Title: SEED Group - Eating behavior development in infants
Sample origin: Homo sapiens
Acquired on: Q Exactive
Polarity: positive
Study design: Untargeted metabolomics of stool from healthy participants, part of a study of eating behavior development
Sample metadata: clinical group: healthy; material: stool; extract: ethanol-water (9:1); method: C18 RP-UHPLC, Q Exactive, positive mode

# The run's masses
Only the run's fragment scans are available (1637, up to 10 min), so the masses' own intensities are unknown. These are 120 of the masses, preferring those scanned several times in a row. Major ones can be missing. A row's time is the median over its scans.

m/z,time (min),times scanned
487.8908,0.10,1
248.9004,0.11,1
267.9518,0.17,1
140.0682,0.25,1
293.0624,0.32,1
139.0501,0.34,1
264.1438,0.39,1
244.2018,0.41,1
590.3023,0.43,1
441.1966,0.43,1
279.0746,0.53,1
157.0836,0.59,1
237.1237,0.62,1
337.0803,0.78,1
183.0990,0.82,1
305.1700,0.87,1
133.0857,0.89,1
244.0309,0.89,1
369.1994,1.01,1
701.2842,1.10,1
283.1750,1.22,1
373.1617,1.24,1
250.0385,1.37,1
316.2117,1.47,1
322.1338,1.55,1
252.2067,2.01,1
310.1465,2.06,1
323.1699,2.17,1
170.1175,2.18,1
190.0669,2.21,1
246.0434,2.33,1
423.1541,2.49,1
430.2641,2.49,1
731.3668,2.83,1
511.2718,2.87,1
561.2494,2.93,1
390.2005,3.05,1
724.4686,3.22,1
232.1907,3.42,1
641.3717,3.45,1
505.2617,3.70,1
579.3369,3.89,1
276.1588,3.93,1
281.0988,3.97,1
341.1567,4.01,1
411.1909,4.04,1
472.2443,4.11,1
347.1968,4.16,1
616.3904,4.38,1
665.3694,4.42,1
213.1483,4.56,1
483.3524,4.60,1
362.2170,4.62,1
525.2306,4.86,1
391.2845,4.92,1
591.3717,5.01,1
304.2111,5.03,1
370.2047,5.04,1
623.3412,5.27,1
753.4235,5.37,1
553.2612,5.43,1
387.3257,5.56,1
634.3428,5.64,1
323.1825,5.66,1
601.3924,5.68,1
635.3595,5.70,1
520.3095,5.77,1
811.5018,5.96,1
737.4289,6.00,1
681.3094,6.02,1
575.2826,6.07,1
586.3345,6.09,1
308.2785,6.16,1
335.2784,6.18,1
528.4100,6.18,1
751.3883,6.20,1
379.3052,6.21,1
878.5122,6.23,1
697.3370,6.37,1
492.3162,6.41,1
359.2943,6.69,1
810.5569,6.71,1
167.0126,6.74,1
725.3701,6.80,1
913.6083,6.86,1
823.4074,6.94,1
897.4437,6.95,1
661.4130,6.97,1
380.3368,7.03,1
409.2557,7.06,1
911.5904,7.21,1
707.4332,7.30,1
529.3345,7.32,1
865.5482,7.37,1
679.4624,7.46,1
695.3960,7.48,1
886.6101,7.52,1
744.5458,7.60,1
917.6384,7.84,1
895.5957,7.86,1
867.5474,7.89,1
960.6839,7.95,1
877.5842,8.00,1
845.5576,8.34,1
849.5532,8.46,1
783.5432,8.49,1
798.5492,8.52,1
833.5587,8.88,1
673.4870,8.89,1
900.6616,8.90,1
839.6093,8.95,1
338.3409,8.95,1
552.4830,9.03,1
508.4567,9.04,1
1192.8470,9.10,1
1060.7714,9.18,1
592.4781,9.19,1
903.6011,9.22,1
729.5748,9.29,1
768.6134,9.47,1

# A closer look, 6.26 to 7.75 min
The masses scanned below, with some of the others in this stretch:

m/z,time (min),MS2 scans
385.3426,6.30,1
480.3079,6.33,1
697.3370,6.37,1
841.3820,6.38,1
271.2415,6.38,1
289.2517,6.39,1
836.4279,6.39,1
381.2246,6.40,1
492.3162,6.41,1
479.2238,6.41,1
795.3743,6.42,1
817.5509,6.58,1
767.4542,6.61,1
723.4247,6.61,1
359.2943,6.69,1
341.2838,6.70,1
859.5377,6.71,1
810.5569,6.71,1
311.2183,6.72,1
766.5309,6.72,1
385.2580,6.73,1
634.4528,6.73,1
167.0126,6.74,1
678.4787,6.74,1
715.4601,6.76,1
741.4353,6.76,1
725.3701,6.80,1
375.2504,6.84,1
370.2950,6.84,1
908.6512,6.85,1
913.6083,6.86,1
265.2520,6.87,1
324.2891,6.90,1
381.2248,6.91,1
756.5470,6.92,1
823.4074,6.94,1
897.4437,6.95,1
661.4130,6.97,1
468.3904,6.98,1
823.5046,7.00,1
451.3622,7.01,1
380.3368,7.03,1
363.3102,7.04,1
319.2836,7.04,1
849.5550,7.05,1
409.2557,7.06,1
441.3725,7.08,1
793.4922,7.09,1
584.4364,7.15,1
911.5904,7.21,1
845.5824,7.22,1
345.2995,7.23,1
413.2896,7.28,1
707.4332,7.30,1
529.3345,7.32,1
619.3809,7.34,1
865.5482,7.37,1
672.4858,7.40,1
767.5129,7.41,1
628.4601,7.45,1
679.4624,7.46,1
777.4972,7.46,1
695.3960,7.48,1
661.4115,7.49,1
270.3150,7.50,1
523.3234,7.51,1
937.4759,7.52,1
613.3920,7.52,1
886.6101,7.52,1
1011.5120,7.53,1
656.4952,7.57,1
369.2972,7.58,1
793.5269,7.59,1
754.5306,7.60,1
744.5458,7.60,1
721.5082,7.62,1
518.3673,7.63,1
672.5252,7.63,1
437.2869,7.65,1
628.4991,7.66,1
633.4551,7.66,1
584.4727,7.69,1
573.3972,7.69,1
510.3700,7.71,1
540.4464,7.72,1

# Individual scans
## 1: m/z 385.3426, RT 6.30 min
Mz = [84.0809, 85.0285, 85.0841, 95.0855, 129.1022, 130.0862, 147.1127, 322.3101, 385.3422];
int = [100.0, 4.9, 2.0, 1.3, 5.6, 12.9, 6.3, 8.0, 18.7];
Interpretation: Ion C22H45N2O3+, likely [M+H]+ of C22H44N2O3; structure open.
Assigned peaks:
m/z 84.0809 C5H10N+
m/z 85.0285 C4H5O2+
m/z 129.1022 C6H13N2O+
m/z 130.0862 C6H12NO2+
m/z 147.1127 C6H15N2O2+
m/z 322.3101 C21H40NO+ loss of CH5NO2
m/z 385.3422 precursor
Ranked candidates for C22H44N2O3 [M+H]+:
2-amino-6-(hexadecanoylamino)hexanoic acid, CCCCCCCCCCCCCCCC(=O)NCCCCC(N)C(=O)O: 18%
Lys-C16:0, CCCCCCCCCCCCCCCC(=O)NC(CCCCN)C(=O)O: 12%
none of these: 70%

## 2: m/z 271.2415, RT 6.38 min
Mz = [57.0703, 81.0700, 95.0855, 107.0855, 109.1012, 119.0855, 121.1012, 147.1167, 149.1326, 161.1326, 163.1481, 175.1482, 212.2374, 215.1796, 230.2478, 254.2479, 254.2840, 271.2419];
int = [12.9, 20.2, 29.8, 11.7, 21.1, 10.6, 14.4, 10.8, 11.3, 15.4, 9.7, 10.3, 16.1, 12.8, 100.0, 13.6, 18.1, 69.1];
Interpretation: Composition C20H31+; not identified further.
Assigned peaks:
m/z 57.0703 C4H9+
m/z 81.0700 C6H9+
m/z 95.0855 C7H11+
m/z 107.0855 C8H11+
m/z 109.1012 C8H13+
m/z 119.0855 C9H11+
m/z 121.1012 C9H13+
m/z 147.1167 C11H15+
m/z 149.1326 C11H17+
m/z 161.1326 C12H17+
m/z 163.1481 C12H19+
m/z 175.1482 C13H19+ loss of C7H12
m/z 215.1796 C16H23+ loss of C4H8
m/z 271.2419 precursor

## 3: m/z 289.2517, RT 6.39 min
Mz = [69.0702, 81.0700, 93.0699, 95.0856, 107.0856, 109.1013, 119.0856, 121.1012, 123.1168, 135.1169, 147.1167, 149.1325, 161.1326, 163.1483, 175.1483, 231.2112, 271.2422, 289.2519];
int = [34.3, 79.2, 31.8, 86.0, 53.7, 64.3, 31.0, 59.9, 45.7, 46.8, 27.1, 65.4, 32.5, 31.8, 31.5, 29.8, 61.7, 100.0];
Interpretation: Composition C20H33O+; not identified further.
Assigned peaks:
m/z 69.0702 C5H9+
m/z 81.0700 C6H9+
m/z 93.0699 C7H9+
m/z 95.0856 C7H11+
m/z 107.0856 C8H11+
m/z 109.1013 C8H13+
m/z 119.0856 C9H11+
m/z 121.1012 C9H13+
m/z 123.1168 C9H15+
m/z 135.1169 C10H15+
m/z 147.1167 C11H15+
m/z 149.1325 C11H17+
m/z 161.1326 C12H17+
m/z 163.1483 C12H19+
m/z 175.1483 C13H19+
m/z 231.2112 C17H27+ loss of C3H6O
m/z 271.2422 C20H31+ loss of H2O
m/z 289.2519 precursor

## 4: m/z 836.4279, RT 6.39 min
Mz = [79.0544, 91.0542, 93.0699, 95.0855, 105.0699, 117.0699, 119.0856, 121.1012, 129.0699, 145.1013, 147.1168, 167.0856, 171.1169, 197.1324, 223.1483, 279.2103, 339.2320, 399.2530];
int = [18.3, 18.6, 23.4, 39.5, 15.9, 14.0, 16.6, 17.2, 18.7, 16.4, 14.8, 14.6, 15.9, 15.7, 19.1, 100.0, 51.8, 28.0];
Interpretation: By mass alone: 171.1169 C13H15+, 147.1168 C11H15+, 145.1013 C11H13+, 129.0699 C10H9+, 121.1012 C9H13+, 119.0856 C9H11+, 117.0699 C9H9+, 105.0699 C8H9+, 95.0855 C7H11+, 93.0699 C7H9+, 91.0542 C7H7+, 79.0544 C6H7+.

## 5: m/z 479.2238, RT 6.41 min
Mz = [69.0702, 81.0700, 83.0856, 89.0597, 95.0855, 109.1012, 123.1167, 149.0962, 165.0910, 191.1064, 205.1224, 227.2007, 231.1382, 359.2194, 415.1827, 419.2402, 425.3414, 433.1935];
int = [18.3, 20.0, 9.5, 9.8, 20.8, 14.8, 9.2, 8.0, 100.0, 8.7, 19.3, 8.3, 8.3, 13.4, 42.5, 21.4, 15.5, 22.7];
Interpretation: By mass alone: 149.0962 C10H13O+, 123.1167 C9H15+, 109.1012 C8H13+, 95.0855 C7H11+, 89.0597 C4H9O2+, 83.0856 C6H11+, 81.0700 C6H9+, 69.0702 C5H9+. Ranked ion formulas (unconfirmed): C20H35N2O11+ 0.49.

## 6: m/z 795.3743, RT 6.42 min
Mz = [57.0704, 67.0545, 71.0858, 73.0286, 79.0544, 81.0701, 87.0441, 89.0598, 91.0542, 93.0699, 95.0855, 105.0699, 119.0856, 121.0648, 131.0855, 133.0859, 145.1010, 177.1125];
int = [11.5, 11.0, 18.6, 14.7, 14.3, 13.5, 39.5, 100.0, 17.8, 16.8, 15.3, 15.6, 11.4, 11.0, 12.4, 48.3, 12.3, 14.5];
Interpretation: By mass alone: 145.1010 C11H13+, 131.0855 C10H11+, 121.0648 C8H9O+, 119.0856 C9H11+, 105.0699 C8H9+, 95.0855 C7H11+, 93.0699 C7H9+, 91.0542 C7H7+, 89.0598 C4H9O2+, 87.0441 C4H7O2+, 81.0701 C6H9+, 79.0544 C6H7+, 73.0286 C3H5O2+, 71.0858 C5H11+, 67.0545 C5H7+, 57.0704 C4H9+.

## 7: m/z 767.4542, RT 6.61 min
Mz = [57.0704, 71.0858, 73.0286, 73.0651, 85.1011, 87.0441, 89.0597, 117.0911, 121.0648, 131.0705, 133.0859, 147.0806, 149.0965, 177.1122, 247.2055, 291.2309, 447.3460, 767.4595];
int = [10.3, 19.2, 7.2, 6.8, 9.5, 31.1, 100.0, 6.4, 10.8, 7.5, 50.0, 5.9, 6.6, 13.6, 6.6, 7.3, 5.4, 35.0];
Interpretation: Ion formula probably C36H72KO14+. Another ion of the same compound would help confirm this.
Assigned peaks:
m/z 57.0704 C4H9+
m/z 71.0858 C5H11+
m/z 73.0286 C3H5O2+
m/z 73.0651 C4H9O+
m/z 85.1011 C6H13+
m/z 87.0441 C4H7O2+
m/z 89.0597 C4H9O2+
m/z 117.0911 C6H13O2+
m/z 121.0648 C8H9O+
m/z 131.0705 C6H11O3+
m/z 147.0806 C10H11O+
m/z 149.0965 C10H13O+
m/z 177.1122 C8H17O4+
m/z 247.2055 C17H27O+
m/z 291.2309 C19H31O2+
m/z 767.4595 precursor

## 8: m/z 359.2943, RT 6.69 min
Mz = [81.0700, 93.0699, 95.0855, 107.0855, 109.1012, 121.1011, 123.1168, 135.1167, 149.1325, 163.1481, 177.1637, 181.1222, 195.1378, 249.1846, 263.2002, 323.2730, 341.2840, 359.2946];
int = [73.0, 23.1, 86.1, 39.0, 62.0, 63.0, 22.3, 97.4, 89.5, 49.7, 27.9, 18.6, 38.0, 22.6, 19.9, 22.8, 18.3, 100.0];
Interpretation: Neutral formula C24H40O3 ([M+H-H2O]+); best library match Lithocholic acid, SMILES CC(CCC(=O)O)C1CCC2C3CCC4CC(O)CCC4(C)C3CCC12C.
Assigned peaks:
m/z 81.0700 C6H9+
m/z 93.0699 C7H9+
m/z 95.0855 C7H11+
m/z 107.0855 C8H11+
m/z 109.1012 C8H13+
m/z 121.1011 C9H13+
m/z 123.1168 C9H15+
m/z 135.1167 C10H15+
m/z 149.1325 C11H17+
m/z 163.1481 C12H19+
m/z 177.1637 C13H21+
m/z 181.1222 C11H17O2+
m/z 195.1378 C12H19O2+
m/z 249.1846 C16H25O2+
m/z 263.2002 C17H27O2+ loss of C7H12
m/z 323.2730 C24H35+ loss of 2 H2O
m/z 341.2840 C24H37O+ loss of H2O
m/z 359.2946 precursor

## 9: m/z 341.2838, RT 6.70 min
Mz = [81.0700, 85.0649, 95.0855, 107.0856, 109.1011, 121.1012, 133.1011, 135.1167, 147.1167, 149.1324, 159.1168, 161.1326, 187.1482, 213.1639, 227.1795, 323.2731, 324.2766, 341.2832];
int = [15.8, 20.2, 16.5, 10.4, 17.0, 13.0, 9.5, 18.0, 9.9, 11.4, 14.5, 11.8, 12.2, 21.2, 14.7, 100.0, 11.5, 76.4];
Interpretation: Appears at about the same time as scan 8, and together they fit one molecule, C24H40O3, as [M+H-H2O]+ there and [M+H-2H2O]+ here. The ion is then C24H37O+.
Assigned peaks:
m/z 81.0700 C6H9+
m/z 85.0649 C5H9O+
m/z 95.0855 C7H11+
m/z 107.0856 C8H11+
m/z 109.1011 C8H13+
m/z 121.1012 C9H13+
m/z 135.1167 C10H15+
m/z 147.1167 C11H15+
m/z 149.1324 C11H17+
m/z 159.1168 C12H15+
m/z 161.1326 C12H17+
m/z 187.1482 C14H19+
m/z 213.1639 C16H21+
m/z 227.1795 C17H23+
m/z 323.2731 C24H35+ loss of H2O
m/z 341.2832 precursor

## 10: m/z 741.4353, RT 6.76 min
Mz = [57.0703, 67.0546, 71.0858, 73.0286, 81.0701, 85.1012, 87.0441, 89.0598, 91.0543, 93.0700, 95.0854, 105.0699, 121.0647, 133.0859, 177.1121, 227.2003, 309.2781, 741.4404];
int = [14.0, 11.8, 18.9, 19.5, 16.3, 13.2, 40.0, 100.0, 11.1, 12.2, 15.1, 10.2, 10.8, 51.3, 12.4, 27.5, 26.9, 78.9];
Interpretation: Ion C37H66NaO13+, likely [M+Na]+ of C37H66O13; structure open. A better scan would help confirm this.
Assigned peaks:
m/z 57.0703 C4H9+
m/z 67.0546 C5H7+
m/z 71.0858 C5H11+
m/z 73.0286 C3H5O2+
m/z 81.0701 C6H9+
m/z 85.1012 C6H13+
m/z 87.0441 C4H7O2+
m/z 89.0598 C4H9O2+
m/z 91.0543 C7H7+
m/z 93.0700 C7H9+
m/z 95.0854 C7H11+
m/z 105.0699 C8H9+
m/z 121.0647 C8H9O+
m/z 177.1121 C8H17O4+
m/z 227.2003 C14H27O2+
m/z 309.2781 C20H37O2+
m/z 741.4404 precursor
Ranked candidates for C37H66O13 [M+Na]+:
CCCCCCCCCc1ccc(OCCOCCOCCOCCOCCOCCOCCOCCOCCOCCOCC(=O)O)cc1: 32%
CCC(C)CCC(CC)c1ccc(OCCOCCOCCOCCOCCOCCOCCOCCOCCOCCOCC(=O)O)cc1: 4%
none of these: 64%

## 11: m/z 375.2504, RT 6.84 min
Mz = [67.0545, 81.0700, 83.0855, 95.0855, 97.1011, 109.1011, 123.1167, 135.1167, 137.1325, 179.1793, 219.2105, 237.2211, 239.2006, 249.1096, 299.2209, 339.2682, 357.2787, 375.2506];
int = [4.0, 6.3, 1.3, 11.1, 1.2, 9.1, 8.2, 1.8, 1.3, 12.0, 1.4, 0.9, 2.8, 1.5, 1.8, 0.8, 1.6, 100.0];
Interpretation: Ion C21H36NaO4+, likely [M+Na]+ of C21H36O4; structure open. Another ion of the same compound would help confirm this.
Assigned peaks:
m/z 67.0545 C5H7+
m/z 81.0700 C6H9+
m/z 83.0855 C6H11+
m/z 95.0855 C7H11+
m/z 97.1011 C7H13+
m/z 109.1011 C8H13+
m/z 123.1167 C9H15+
m/z 135.1167 C10H15+
m/z 137.1325 C10H17+
m/z 179.1793 C13H23+
m/z 219.2105 C16H27+
m/z 237.2211 C16H29O+
m/z 239.2006 C15H27O2+
m/z 249.1096 C12H18NaO4+
m/z 299.2209 C17H31O4+ loss of C4H5Na
m/z 375.2506 precursor

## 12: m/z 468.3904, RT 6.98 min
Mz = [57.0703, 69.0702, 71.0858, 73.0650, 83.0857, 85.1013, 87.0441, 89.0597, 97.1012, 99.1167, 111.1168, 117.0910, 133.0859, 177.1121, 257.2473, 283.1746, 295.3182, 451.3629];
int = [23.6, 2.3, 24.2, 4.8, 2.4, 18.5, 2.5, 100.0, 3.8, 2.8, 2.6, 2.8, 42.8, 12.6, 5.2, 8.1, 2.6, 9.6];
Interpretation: [M+NH4]+ of C24H50O7; a weak lead is Hexaethylene glycol monododecyl ether, CCCCCCCCCCCCOCCOCCOCCOCCOCCOCCO or something close to it.
Assigned peaks:
m/z 57.0703 C4H9+
m/z 71.0858 C5H11+
m/z 73.0650 C4H9O+
m/z 85.1013 C6H13+
m/z 257.2473 C16H33O2+
m/z 283.1746 C12H27O7+
m/z 451.3629 C24H51O7+ loss of NH3

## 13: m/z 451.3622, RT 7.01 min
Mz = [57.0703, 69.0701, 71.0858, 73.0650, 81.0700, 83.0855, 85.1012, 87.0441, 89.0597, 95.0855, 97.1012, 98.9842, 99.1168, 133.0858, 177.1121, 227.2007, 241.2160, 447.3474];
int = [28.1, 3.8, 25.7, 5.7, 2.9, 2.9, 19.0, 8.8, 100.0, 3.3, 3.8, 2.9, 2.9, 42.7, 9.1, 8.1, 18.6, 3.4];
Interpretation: Comes out with scan 12, and together they fit one molecule, C24H50O7, as [M+NH4]+ there and [M+H]+ here. So this ion is probably C24H51O7+.
Assigned peaks:
m/z 57.0703 C4H9+
m/z 69.0701 C5H9+
m/z 71.0858 C5H11+
m/z 73.0650 C4H9O+
m/z 83.0855 C6H11+
m/z 85.1012 C6H13+
m/z 87.0441 C4H7O2+
m/z 97.1012 C7H13+
m/z 99.1168 C7H15+

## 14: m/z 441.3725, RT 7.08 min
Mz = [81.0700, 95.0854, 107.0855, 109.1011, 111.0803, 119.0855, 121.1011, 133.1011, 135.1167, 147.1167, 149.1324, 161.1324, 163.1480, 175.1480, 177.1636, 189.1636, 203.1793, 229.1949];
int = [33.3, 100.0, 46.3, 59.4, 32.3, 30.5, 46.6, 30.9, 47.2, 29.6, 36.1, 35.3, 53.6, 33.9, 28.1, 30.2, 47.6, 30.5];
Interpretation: Composition C30H49O2+; not identified further. Class: Prenol lipids.
Assigned peaks:
m/z 81.0700 C6H9+
m/z 95.0854 C7H11+
m/z 107.0855 C8H11+
m/z 109.1011 C8H13+
m/z 111.0803 C7H11O+
m/z 119.0855 C9H11+
m/z 121.1011 C9H13+
m/z 135.1167 C10H15+
m/z 147.1167 C11H15+
m/z 149.1324 C11H17+
m/z 161.1324 C12H17+
m/z 163.1480 C12H19+
m/z 175.1480 C13H19+
m/z 177.1636 C13H21+
m/z 189.1636 C14H21+
m/z 203.1793 C15H23+
m/z 229.1949 C17H25+

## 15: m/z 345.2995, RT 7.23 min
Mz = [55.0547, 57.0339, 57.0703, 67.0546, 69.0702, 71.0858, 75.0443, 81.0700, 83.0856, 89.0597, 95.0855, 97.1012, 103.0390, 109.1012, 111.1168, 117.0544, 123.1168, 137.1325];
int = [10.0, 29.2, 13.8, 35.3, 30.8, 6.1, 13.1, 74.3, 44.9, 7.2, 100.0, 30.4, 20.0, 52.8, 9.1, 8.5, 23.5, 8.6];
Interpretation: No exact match. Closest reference: MG 18:0 ([M+H]+ 359.3156), shifted by -14.0157 (-CH2). Likely C20H40O4, observed as [M+H]+. Treat the relationship as a lead only.
Assigned peaks:
m/z 55.0547 C4H7+
m/z 57.0339 C3H5O+
m/z 57.0703 C4H9+
m/z 67.0546 C5H7+
m/z 69.0702 C5H9+
m/z 71.0858 C5H11+
m/z 75.0443 C3H7O2+
m/z 81.0700 C6H9+
m/z 83.0856 C6H11+
m/z 95.0855 C7H11+
m/z 97.1012 C7H13+
m/z 109.1012 C8H13+
m/z 111.1168 C8H15+
m/z 123.1168 C9H15+
m/z 137.1325 C10H17+

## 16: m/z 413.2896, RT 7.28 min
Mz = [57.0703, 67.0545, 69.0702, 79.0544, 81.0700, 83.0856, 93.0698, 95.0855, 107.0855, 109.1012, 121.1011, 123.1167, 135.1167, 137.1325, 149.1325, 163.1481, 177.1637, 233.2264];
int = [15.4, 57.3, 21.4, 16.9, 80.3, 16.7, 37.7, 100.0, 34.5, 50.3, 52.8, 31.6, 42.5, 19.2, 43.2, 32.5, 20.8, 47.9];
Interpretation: Ion formula probably C23H41O6+.
Assigned peaks:
m/z 57.0703 C4H9+
m/z 67.0545 C5H7+
m/z 69.0702 C5H9+
m/z 79.0544 C6H7+
m/z 81.0700 C6H9+
m/z 83.0856 C6H11+
m/z 93.0698 C7H9+
m/z 95.0855 C7H11+
m/z 107.0855 C8H11+
m/z 109.1012 C8H13+
m/z 121.1011 C9H13+
m/z 123.1167 C9H15+
m/z 135.1167 C10H15+
m/z 137.1325 C10H17+
m/z 149.1325 C11H17+
m/z 163.1481 C12H19+
m/z 177.1637 C13H21+
m/z 233.2264 C17H29+
Ranked candidates for C23H40O6 [M+H]+:
2,4-diacetyloxyheptadec-16-enyl acetate, C=CCCCCCCCCCCCC(CC(COC(C)=O)OC(C)=O)OC(C)=O: 22%
none of these: 78%

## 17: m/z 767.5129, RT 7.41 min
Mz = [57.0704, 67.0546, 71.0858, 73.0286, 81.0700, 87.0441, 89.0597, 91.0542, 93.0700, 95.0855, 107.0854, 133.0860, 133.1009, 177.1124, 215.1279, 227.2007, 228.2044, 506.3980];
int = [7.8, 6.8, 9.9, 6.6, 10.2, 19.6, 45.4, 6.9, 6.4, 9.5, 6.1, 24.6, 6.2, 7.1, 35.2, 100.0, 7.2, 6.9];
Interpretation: By mass alone: 107.0854 C8H11+, 95.0855 C7H11+, 93.0700 C7H9+, 91.0542 C7H7+, 89.0597 C4H9O2+, 87.0441 C4H7O2+, 81.0700 C6H9+, 73.0286 C3H5O2+, 71.0858 C5H11+, 67.0546 C5H7+, 57.0704 C4H9+.

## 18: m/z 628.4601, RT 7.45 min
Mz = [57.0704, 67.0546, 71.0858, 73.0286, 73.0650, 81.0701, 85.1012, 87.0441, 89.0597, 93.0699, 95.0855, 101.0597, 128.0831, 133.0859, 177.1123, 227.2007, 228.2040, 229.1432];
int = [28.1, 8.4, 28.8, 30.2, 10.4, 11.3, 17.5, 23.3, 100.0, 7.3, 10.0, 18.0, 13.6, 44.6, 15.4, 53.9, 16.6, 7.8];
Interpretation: Ion C31H66NO11+, likely [M+NH4]+ of C31H62O11; structure open.
Assigned peaks:
m/z 57.0704 C4H9+
m/z 67.0546 C5H7+
m/z 71.0858 C5H11+
m/z 73.0286 C3H5O2+
m/z 73.0650 C4H9O+
m/z 81.0701 C6H9+
m/z 85.1012 C6H13+
m/z 87.0441 C4H7O2+
m/z 89.0597 C4H9O2+
m/z 93.0699 C7H9+
m/z 95.0855 C7H11+
m/z 101.0597 C5H9O2+
m/z 177.1123 C8H17O4+
m/z 227.2007 C14H27O2+
m/z 229.1432 C12H21O4+

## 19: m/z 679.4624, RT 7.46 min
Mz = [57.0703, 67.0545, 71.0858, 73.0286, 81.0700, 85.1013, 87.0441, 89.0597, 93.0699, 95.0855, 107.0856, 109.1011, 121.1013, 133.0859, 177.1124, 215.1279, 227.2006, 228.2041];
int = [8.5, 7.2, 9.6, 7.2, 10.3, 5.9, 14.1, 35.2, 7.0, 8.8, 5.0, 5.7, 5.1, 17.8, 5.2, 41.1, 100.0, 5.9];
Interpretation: Ion formula probably C35H67O12+. Another ion of the same compound would help confirm this.
Assigned peaks:
m/z 57.0703 C4H9+
m/z 67.0545 C5H7+
m/z 71.0858 C5H11+
m/z 73.0286 C3H5O2+
m/z 81.0700 C6H9+
m/z 85.1013 C6H13+
m/z 87.0441 C4H7O2+
m/z 89.0597 C4H9O2+
m/z 93.0699 C7H9+
m/z 95.0855 C7H11+
m/z 107.0856 C8H11+
m/z 109.1011 C8H13+
m/z 121.1013 C9H13+
m/z 177.1124 C8H17O4+
m/z 215.1279 C11H19O4+
m/z 227.2006 C14H27O2+

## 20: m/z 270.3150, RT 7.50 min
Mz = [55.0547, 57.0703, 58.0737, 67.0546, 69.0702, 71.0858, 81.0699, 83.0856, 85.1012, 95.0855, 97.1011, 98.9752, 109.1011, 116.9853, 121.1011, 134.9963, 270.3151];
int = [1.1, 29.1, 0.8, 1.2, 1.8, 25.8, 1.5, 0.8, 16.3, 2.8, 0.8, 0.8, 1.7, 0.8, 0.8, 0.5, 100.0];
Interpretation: Composition C18H40N+; not identified further.
Assigned peaks:
m/z 57.0703 C4H9+
m/z 69.0702 C5H9+
m/z 71.0858 C5H11+
m/z 85.1012 C6H13+
m/z 270.3151 precursor

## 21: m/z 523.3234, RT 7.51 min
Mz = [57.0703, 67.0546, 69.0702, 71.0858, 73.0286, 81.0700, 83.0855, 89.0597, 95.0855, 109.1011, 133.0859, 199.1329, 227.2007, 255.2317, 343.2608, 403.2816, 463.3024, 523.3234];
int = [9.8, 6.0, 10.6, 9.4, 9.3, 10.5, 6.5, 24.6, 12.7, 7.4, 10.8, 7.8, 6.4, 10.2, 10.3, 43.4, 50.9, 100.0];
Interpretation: Ion C27H48NaO8+, likely [M+Na]+ of C27H48O8; structure open.
Assigned peaks:
m/z 57.0703 C4H9+
m/z 67.0546 C5H7+
m/z 69.0702 C5H9+
m/z 71.0858 C5H11+
m/z 73.0286 C3H5O2+
m/z 81.0700 C6H9+
m/z 83.0855 C6H11+
m/z 95.0855 C7H11+
m/z 109.1011 C8H13+
m/z 199.1329 C11H19O3+
m/z 227.2007 C14H27O2+
m/z 255.2317 C16H31O2+
m/z 343.2608 C21H36NaO2+
m/z 403.2816 C23H40NaO4+
m/z 463.3024 C25H44NaO6+ loss of C2H4O2
m/z 523.3234 precursor
Ranked candidates for C27H48O8 [M+Na]+:
2,3-diacetyloxypropyl 12-acetyloxyoctadecanoate, CCCCCCC(CCCCCCCCCCC(=O)OCC(COC(C)=O)OC(C)=O)OC(C)=O: 12%
none of these: 88%

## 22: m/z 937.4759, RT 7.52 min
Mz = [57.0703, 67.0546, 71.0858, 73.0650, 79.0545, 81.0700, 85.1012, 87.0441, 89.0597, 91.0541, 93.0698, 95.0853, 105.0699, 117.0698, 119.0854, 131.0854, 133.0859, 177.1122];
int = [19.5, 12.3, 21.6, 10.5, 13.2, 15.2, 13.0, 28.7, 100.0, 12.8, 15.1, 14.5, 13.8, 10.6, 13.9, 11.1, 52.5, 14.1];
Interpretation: By mass alone: 131.0854 C10H11+, 119.0854 C9H11+, 117.0698 C9H9+, 105.0699 C8H9+, 95.0853 C7H11+, 93.0698 C7H9+, 91.0541 C7H7+, 89.0597 C4H9O2+, 87.0441 C4H7O2+, 85.1012 C6H13+, 81.0700 C6H9+, 79.0545 C6H7+, 73.0650 C4H9O+, 71.0858 C5H11+, 67.0546 C5H7+, 57.0703 C4H9+.

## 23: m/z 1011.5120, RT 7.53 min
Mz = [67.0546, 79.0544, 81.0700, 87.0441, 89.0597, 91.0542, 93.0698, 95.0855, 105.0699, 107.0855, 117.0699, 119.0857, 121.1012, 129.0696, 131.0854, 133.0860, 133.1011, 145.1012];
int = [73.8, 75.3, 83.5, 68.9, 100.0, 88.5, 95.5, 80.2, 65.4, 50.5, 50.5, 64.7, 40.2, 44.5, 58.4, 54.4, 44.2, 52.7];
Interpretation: Ion formula probably C49H80NaO20+. Another ion of the same compound would help confirm this.
Assigned peaks:
m/z 67.0546 C5H7+
m/z 79.0544 C6H7+
m/z 81.0700 C6H9+
m/z 87.0441 C4H7O2+
m/z 89.0597 C4H9O2+
m/z 91.0542 C7H7+
m/z 93.0698 C7H9+
m/z 95.0855 C7H11+
m/z 105.0699 C8H9+
m/z 107.0855 C8H11+
m/z 117.0699 C9H9+
m/z 119.0857 C9H11+
m/z 121.1012 C9H13+
m/z 129.0696 C10H9+
m/z 131.0854 C10H11+
m/z 145.1012 C11H13+

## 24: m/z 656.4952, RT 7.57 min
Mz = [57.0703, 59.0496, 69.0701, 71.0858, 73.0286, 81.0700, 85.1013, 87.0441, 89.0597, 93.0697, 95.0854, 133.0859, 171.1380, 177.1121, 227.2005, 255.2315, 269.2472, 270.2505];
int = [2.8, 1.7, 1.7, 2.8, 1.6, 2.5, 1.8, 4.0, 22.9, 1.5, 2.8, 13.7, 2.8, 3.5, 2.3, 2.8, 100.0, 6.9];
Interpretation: Ion C33H70NO11+, likely [M+NH4]+ of C33H66O11; structure open.
Assigned peaks:
m/z 89.0597 C4H9O2+
m/z 269.2472 C17H33O2+
Ranked candidates for C33H66O11 [M+NH4]+:
CCCCCCCCCCCCCCC(=O)OCCOCCOCCOCCOCCOCCOCCOCCOCCO (in silico): 16%
CC(C)CCCCCCCCCCCC(=O)OCCOCCOCCOCCOCCOCCOCCOCCOCCO (in silico): 3%
none of these: 81%

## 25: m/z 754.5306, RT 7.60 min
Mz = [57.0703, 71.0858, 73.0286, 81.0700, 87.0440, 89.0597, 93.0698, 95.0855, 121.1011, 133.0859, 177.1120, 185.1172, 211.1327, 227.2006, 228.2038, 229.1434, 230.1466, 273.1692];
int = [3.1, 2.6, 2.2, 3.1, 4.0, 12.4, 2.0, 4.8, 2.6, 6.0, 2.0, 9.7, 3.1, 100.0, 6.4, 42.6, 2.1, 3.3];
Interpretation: Ion C38H76NO13+, likely [M+NH4]+ of C38H72O13; structure open.
Assigned peaks:
m/z 87.0440 C4H7O2+
m/z 89.0597 C4H9O2+
m/z 95.0855 C7H11+
m/z 185.1172 C10H17O3+
m/z 227.2006 C14H27O2+
m/z 229.1434 C12H21O4+
Ranked candidates for C38H72O13 [M+NH4]+:
CCCCCCCCCCCC(=O)OCCOCCOCCOCCOCCOCCOCCOCCOC(=O)CCCCCCCCC(=O)O (in silico): 18%
none of these: 82%

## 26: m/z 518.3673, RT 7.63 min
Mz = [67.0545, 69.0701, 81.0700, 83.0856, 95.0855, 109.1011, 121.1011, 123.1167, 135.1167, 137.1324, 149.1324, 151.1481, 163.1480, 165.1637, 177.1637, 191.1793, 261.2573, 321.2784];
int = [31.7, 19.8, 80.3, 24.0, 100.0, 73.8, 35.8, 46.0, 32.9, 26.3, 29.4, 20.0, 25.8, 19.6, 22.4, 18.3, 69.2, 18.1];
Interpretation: Ion C27H52NO8+, likely [M+NH4]+ of C27H48O8; structure open.
Assigned peaks:
m/z 67.0545 C5H7+
m/z 69.0701 C5H9+
m/z 81.0700 C6H9+
m/z 83.0856 C6H11+
m/z 95.0855 C7H11+
m/z 109.1011 C8H13+
m/z 121.1011 C9H13+
m/z 123.1167 C9H15+
m/z 135.1167 C10H15+
m/z 137.1324 C10H17+
m/z 149.1324 C11H17+
m/z 151.1481 C11H19+
m/z 163.1480 C12H19+
m/z 165.1637 C12H21+
m/z 177.1637 C13H21+
m/z 191.1793 C14H23+
m/z 261.2573 C19H33+
m/z 321.2784 C21H37O2+

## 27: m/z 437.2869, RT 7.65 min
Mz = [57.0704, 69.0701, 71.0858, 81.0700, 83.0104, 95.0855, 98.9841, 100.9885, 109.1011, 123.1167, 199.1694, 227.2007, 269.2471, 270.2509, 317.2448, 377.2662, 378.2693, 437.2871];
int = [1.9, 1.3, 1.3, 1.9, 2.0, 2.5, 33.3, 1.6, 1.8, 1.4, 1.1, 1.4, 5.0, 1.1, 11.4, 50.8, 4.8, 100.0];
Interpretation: Ion C23H42NaO6+, likely [M+Na]+ of C23H42O6; structure open.
Assigned peaks:
m/z 83.0104 C2H4NaO2+
m/z 95.0855 C7H11+
m/z 269.2471 C17H33O2+
m/z 317.2448 C19H34NaO2+
m/z 377.2662 C21H38NaO4+ loss of C2H4O2
m/z 437.2871 precursor
Ranked candidates for C23H42O6 [M+Na]+:
methyl 9,10-diacetyloxyoctadecanoate, CCCCCCCCC(OC(C)=O)C(CCCCCCCC(=O)OC)OC(C)=O: 26%
methyl 9,13-diacetyloxyoctadecanoate, CCCCCC(CCCC(CCCCCCCC(=O)OC)OC(C)=O)OC(C)=O: 4%
none of these: 70%

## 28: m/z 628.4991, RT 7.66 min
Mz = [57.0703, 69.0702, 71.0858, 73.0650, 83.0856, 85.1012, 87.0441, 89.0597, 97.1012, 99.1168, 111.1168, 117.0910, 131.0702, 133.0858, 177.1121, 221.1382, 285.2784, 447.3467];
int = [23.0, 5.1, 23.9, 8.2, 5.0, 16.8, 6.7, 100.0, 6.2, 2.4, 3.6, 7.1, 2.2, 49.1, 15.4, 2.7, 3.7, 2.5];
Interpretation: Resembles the [M+NH4]+ spectrum of Polidocanol (CCCCCCCCCCCCOCCOCCOCCOCCOCCOCCOCCOCCOCCO, m/z 600.4681); the precursor differs by +C2H4. Ion C32H70NO10+, neutral C32H66O10. Probably C2H4 more (chain two carbons longer, or two methyls); the site is not known.
Assigned peaks:
m/z 57.0703 C4H9+
m/z 69.0702 C5H9+
m/z 71.0858 C5H11+
m/z 73.0650 C4H9O+
m/z 83.0856 C6H11+
m/z 85.1012 C6H13+
m/z 87.0441 C4H7O2+
m/z 89.0597 C4H9O2+
m/z 97.1012 C7H13+
m/z 99.1168 C7H15+
m/z 111.1168 C8H15+
m/z 117.0910 C6H13O2+
m/z 131.0702 C6H11O3+
m/z 177.1121 C8H17O4+
m/z 221.1382 C10H21O5+
m/z 285.2784 C18H37O2+

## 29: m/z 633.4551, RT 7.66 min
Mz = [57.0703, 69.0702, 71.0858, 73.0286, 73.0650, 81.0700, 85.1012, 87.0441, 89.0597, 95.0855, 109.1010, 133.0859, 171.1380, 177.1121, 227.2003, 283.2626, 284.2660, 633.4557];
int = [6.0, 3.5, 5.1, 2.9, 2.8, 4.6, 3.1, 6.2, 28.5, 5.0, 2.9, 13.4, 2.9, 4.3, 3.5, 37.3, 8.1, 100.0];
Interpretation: Elutes with scan 28, and the two masses fit one molecule, C32H66O10, as [M+NH4]+ there and [M+Na]+ here. So this ion is probably C32H66NaO10+.
Assigned peaks:
m/z 57.0703 C4H9+
m/z 69.0702 C5H9+
m/z 71.0858 C5H11+
m/z 73.0286 C3H5O2+
m/z 73.0650 C4H9O+
m/z 81.0700 C6H9+
m/z 85.1012 C6H13+
m/z 87.0441 C4H7O2+
m/z 89.0597 C4H9O2+
m/z 95.0855 C7H11+
m/z 109.1010 C8H13+
m/z 171.1380 C10H19O2+
m/z 177.1121 C8H17O4+
m/z 227.2003 C14H27O2+
m/z 283.2626 C18H35O2+
m/z 633.4557 precursor

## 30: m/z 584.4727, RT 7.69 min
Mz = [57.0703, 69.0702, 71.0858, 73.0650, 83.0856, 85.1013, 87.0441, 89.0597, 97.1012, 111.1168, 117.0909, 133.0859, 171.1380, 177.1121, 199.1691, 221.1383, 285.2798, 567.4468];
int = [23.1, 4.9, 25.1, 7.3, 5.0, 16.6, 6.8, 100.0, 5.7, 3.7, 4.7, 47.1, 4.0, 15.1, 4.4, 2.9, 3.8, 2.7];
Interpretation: Level 3: related to the [M+NH4]+ ion of Polidocanol, CCCCCCCCCCCCOCCOCCOCCOCCOCCOCCOCCOCCOCCO, with -O (-15.9949 Da). Ion C30H66NO9+, neutral C30H62O9. Suggests one oxygen fewer (a deoxy form). The formula is firmer than the structure.
Assigned peaks:
m/z 57.0703 C4H9+
m/z 69.0702 C5H9+
m/z 71.0858 C5H11+
m/z 73.0650 C4H9O+
m/z 83.0856 C6H11+
m/z 85.1013 C6H13+
m/z 87.0441 C4H7O2+
m/z 89.0597 C4H9O2+
m/z 97.1012 C7H13+
m/z 111.1168 C8H15+
m/z 117.0909 C6H13O2+
m/z 177.1121 C8H17O4+
m/z 221.1383 C10H21O5+
m/z 285.2798 C18H37O2+
m/z 567.4468 C30H63O9+ loss of NH3

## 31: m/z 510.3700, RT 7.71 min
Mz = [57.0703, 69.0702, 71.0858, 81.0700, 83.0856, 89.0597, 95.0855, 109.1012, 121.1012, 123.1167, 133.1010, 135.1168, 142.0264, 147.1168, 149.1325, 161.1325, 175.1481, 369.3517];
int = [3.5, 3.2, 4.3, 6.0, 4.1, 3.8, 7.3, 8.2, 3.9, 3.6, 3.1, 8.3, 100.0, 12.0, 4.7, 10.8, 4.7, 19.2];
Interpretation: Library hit: CC(C)CCCC(C)C1CCC2C3CC=C4CC(OP(=O)(O)OCCN)CCC4(C)C3CCC12C; C29H52NO4P; [M+H]+.
Assigned peaks:
m/z 69.0702 C5H9+
m/z 71.0858 C5H11+
m/z 81.0700 C6H9+
m/z 83.0856 C6H11+
m/z 95.0855 C7H11+
m/z 109.1012 C8H13+
m/z 121.1012 C9H13+
m/z 123.1167 C9H15+
m/z 135.1168 C10H15+
m/z 142.0264 C2H9NO4P+
m/z 147.1168 C11H15+
m/z 149.1325 C11H17+
m/z 161.1325 C12H17+
m/z 175.1481 C13H19+
m/z 369.3517 C27H45+

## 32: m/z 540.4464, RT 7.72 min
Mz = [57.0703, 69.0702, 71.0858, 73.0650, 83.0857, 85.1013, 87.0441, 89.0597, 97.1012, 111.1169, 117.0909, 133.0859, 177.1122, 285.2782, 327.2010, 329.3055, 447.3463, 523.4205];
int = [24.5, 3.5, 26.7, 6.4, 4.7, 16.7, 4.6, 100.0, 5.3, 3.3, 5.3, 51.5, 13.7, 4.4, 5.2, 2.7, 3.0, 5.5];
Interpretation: Ion C28H62NO8+, likely [M+NH4]+ of C28H58O8; structure open.
Assigned peaks:
m/z 57.0703 C4H9+
m/z 71.0858 C5H11+
m/z 73.0650 C4H9O+
m/z 83.0857 C6H11+
m/z 85.1013 C6H13+
m/z 87.0441 C4H7O2+
m/z 97.1012 C7H13+
m/z 117.0909 C6H13O2+
m/z 285.2782 C18H37O2+
m/z 327.2010 C14H31O8+
m/z 523.4205 C28H59O8+ loss of NH3
Ranked candidates for C28H58O8 [M+NH4]+:
CCCCCCCCCCCCCCOCCOCCOCCOCCOCCOCCOCCO: 48%
none of these: 52%

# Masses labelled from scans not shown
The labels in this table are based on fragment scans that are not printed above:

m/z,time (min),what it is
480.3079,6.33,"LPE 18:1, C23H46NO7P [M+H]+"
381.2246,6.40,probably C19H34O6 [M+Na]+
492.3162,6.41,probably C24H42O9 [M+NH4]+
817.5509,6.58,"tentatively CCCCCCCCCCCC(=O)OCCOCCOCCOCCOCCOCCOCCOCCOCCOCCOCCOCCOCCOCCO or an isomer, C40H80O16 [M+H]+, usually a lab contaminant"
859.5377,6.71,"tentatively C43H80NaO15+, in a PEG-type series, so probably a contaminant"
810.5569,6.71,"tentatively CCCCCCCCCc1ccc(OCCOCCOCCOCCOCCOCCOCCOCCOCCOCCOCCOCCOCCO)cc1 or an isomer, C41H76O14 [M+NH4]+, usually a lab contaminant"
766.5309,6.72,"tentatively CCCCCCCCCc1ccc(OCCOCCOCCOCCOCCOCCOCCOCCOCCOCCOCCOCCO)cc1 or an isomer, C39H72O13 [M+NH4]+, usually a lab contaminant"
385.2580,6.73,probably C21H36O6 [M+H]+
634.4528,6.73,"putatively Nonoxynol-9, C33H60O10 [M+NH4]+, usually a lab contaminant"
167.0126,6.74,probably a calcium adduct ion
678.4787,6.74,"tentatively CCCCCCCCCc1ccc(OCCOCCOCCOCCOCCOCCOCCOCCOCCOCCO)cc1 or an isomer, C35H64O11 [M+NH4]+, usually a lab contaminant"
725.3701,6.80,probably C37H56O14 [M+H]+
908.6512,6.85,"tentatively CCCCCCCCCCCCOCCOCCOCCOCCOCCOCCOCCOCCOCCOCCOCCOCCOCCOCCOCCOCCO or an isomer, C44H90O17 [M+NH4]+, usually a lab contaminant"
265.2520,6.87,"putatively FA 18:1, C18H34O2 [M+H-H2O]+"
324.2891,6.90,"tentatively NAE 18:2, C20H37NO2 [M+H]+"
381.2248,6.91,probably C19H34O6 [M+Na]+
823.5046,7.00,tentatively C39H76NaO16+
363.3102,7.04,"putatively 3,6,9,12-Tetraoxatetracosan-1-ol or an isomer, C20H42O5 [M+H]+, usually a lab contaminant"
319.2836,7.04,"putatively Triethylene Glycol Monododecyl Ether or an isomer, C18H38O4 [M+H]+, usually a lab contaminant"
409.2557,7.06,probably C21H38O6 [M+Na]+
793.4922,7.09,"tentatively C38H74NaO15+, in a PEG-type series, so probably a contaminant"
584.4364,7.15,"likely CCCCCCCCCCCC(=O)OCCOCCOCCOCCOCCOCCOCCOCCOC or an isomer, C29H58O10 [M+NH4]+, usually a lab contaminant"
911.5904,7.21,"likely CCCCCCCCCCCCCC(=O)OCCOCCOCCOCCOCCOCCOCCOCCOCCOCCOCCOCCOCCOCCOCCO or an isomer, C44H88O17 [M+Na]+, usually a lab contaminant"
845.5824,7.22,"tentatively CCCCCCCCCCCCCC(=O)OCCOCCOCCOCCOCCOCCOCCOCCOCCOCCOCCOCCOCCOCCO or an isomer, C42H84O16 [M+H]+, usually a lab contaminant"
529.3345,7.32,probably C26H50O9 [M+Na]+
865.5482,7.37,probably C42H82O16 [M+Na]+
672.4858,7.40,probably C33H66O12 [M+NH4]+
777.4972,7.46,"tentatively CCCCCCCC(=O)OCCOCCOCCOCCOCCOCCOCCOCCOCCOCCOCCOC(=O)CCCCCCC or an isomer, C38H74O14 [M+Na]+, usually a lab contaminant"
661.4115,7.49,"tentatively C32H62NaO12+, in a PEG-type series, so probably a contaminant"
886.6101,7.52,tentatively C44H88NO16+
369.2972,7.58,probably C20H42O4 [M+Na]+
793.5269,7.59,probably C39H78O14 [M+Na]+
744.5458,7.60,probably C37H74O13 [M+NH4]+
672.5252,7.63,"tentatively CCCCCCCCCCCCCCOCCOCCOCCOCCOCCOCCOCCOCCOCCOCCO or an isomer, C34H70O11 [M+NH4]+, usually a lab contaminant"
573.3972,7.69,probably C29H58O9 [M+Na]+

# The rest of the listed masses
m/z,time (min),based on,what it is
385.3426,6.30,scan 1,probably C22H44N2O3 [M+H]+
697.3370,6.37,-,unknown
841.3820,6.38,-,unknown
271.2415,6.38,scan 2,C20H31+
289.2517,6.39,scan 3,C20H33O+
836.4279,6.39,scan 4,unknown
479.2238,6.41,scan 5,unknown
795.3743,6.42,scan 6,unknown
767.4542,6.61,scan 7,tentatively C36H72KO14+
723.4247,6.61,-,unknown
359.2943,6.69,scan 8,"putatively Lithocholic acid, C24H40O3 [M+H-H2O]+"
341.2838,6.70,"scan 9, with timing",probably [M+H-2H2O]+ of the molecule that gives 359.2943 (putatively Lithocholic acid)
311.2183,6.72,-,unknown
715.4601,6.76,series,"likely an ethoxylated polymer, in a series with steps of C2H4O"
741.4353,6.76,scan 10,probably C37H66O13 [M+Na]+
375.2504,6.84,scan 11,probably C21H36O4 [M+Na]+
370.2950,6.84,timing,probably [M+NH4]+ of the molecule that gives 375.2504 (C21H36O4)
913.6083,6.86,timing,"probably [M+Na]+ of the molecule that gives 908.6512 (C44H90O17), usually a lab contaminant"
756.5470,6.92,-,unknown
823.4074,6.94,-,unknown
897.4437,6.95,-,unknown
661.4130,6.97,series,"likely an ethoxylated polymer, in a series with steps of C2H4O"
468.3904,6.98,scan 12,"tentatively Hexaethylene glycol monododecyl ether or an isomer, C24H50O7 [M+NH4]+, usually a lab contaminant"
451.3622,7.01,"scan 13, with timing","probably [M+H]+ of the molecule that gives 468.3904 (tentatively Hexaethylene glycol monododecyl ether or an isomer), usually a lab contaminant"
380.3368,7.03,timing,"probably [M+NH4]+ of the molecule that gives 363.3102 (putatively 3,6,9,12-Tetraoxatetracosan-1-ol or an isomer), usually a lab contaminant"
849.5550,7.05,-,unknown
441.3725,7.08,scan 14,C30H49O2+
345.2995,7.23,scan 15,probably C20H40O4 [M+H]+
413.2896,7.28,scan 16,tentatively C23H41O6+
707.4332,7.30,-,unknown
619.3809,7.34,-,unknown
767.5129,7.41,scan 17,unknown
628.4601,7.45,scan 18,probably C31H62O11 [M+NH4]+
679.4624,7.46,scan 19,tentatively C35H67O12+
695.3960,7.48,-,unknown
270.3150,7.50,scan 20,C18H40N+
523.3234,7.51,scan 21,probably C27H48O8 [M+Na]+
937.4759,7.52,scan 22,unknown
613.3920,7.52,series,"likely an ethoxylated polymer, in a series with steps of C2H4O"
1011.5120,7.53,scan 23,tentatively C49H80NaO20+
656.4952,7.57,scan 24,probably C33H66O11 [M+NH4]+
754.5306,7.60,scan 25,probably C38H72O13 [M+NH4]+
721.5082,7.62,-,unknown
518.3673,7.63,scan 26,probably C27H48O8 [M+NH4]+
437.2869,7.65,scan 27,probably C23H42O6 [M+Na]+
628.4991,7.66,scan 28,"probably C32H66O10 [M+NH4]+, in a PEG-type series, so probably a contaminant"
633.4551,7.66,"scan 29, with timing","probably [M+Na]+ of the molecule that gives 628.4991 (C32H66O10), in a PEG-type series, so probably a contaminant"
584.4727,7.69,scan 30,"probably C30H62O9 [M+NH4]+, in a PEG-type series, so probably a contaminant"
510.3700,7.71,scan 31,"putatively CC(C)CCCC(C)C1CCC2C3CC=C4CC(OP(=O)(O)OCCN)CCC4(C)C3CCC12C, C29H52NO4P [M+H]+"
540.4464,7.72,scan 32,"probably C28H58O8 [M+NH4]+, in a PEG-type series, so probably a contaminant"

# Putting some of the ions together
- At 6.69 min, 2 masses probably come from one molecule, putatively Lithocholic acid (C24H40O3): 359.2943 [M+H-H2O]+ and 341.2838 [M+H-2H2O]+.
- At 6.84 min, 2 masses probably come from one molecule, C21H36O4: 375.2504 [M+Na]+ and 370.2950 [M+NH4]+.
- At 6.85 min, 2 masses probably come from one molecule, tentatively CCCCCCCCCCCCOCCOCCOCCOCCOCCOCCOCCOCCOCCOCCOCCOCCOCCOCCOCCOCCO or an isomer (C44H90O17), usually a lab contaminant: 908.6512 [M+NH4]+ and 913.6083 [M+Na]+.
- At 6.98 min, 2 masses probably come from one molecule, tentatively Hexaethylene glycol monododecyl ether or an isomer (C24H50O7), usually a lab contaminant: 468.3904 [M+NH4]+ and 451.3622 [M+H]+.
- At 7.04 min, 2 masses probably come from one molecule, putatively 3,6,9,12-Tetraoxatetracosan-1-ol or an isomer (C20H42O5), usually a lab contaminant: 363.3102 [M+H]+ and 380.3368 [M+NH4]+.
- At 7.66 min, 2 masses probably come from one molecule, C32H66O10, in a PEG-type series, so probably a contaminant: 628.4991 [M+NH4]+ and 633.4551 [M+Na]+.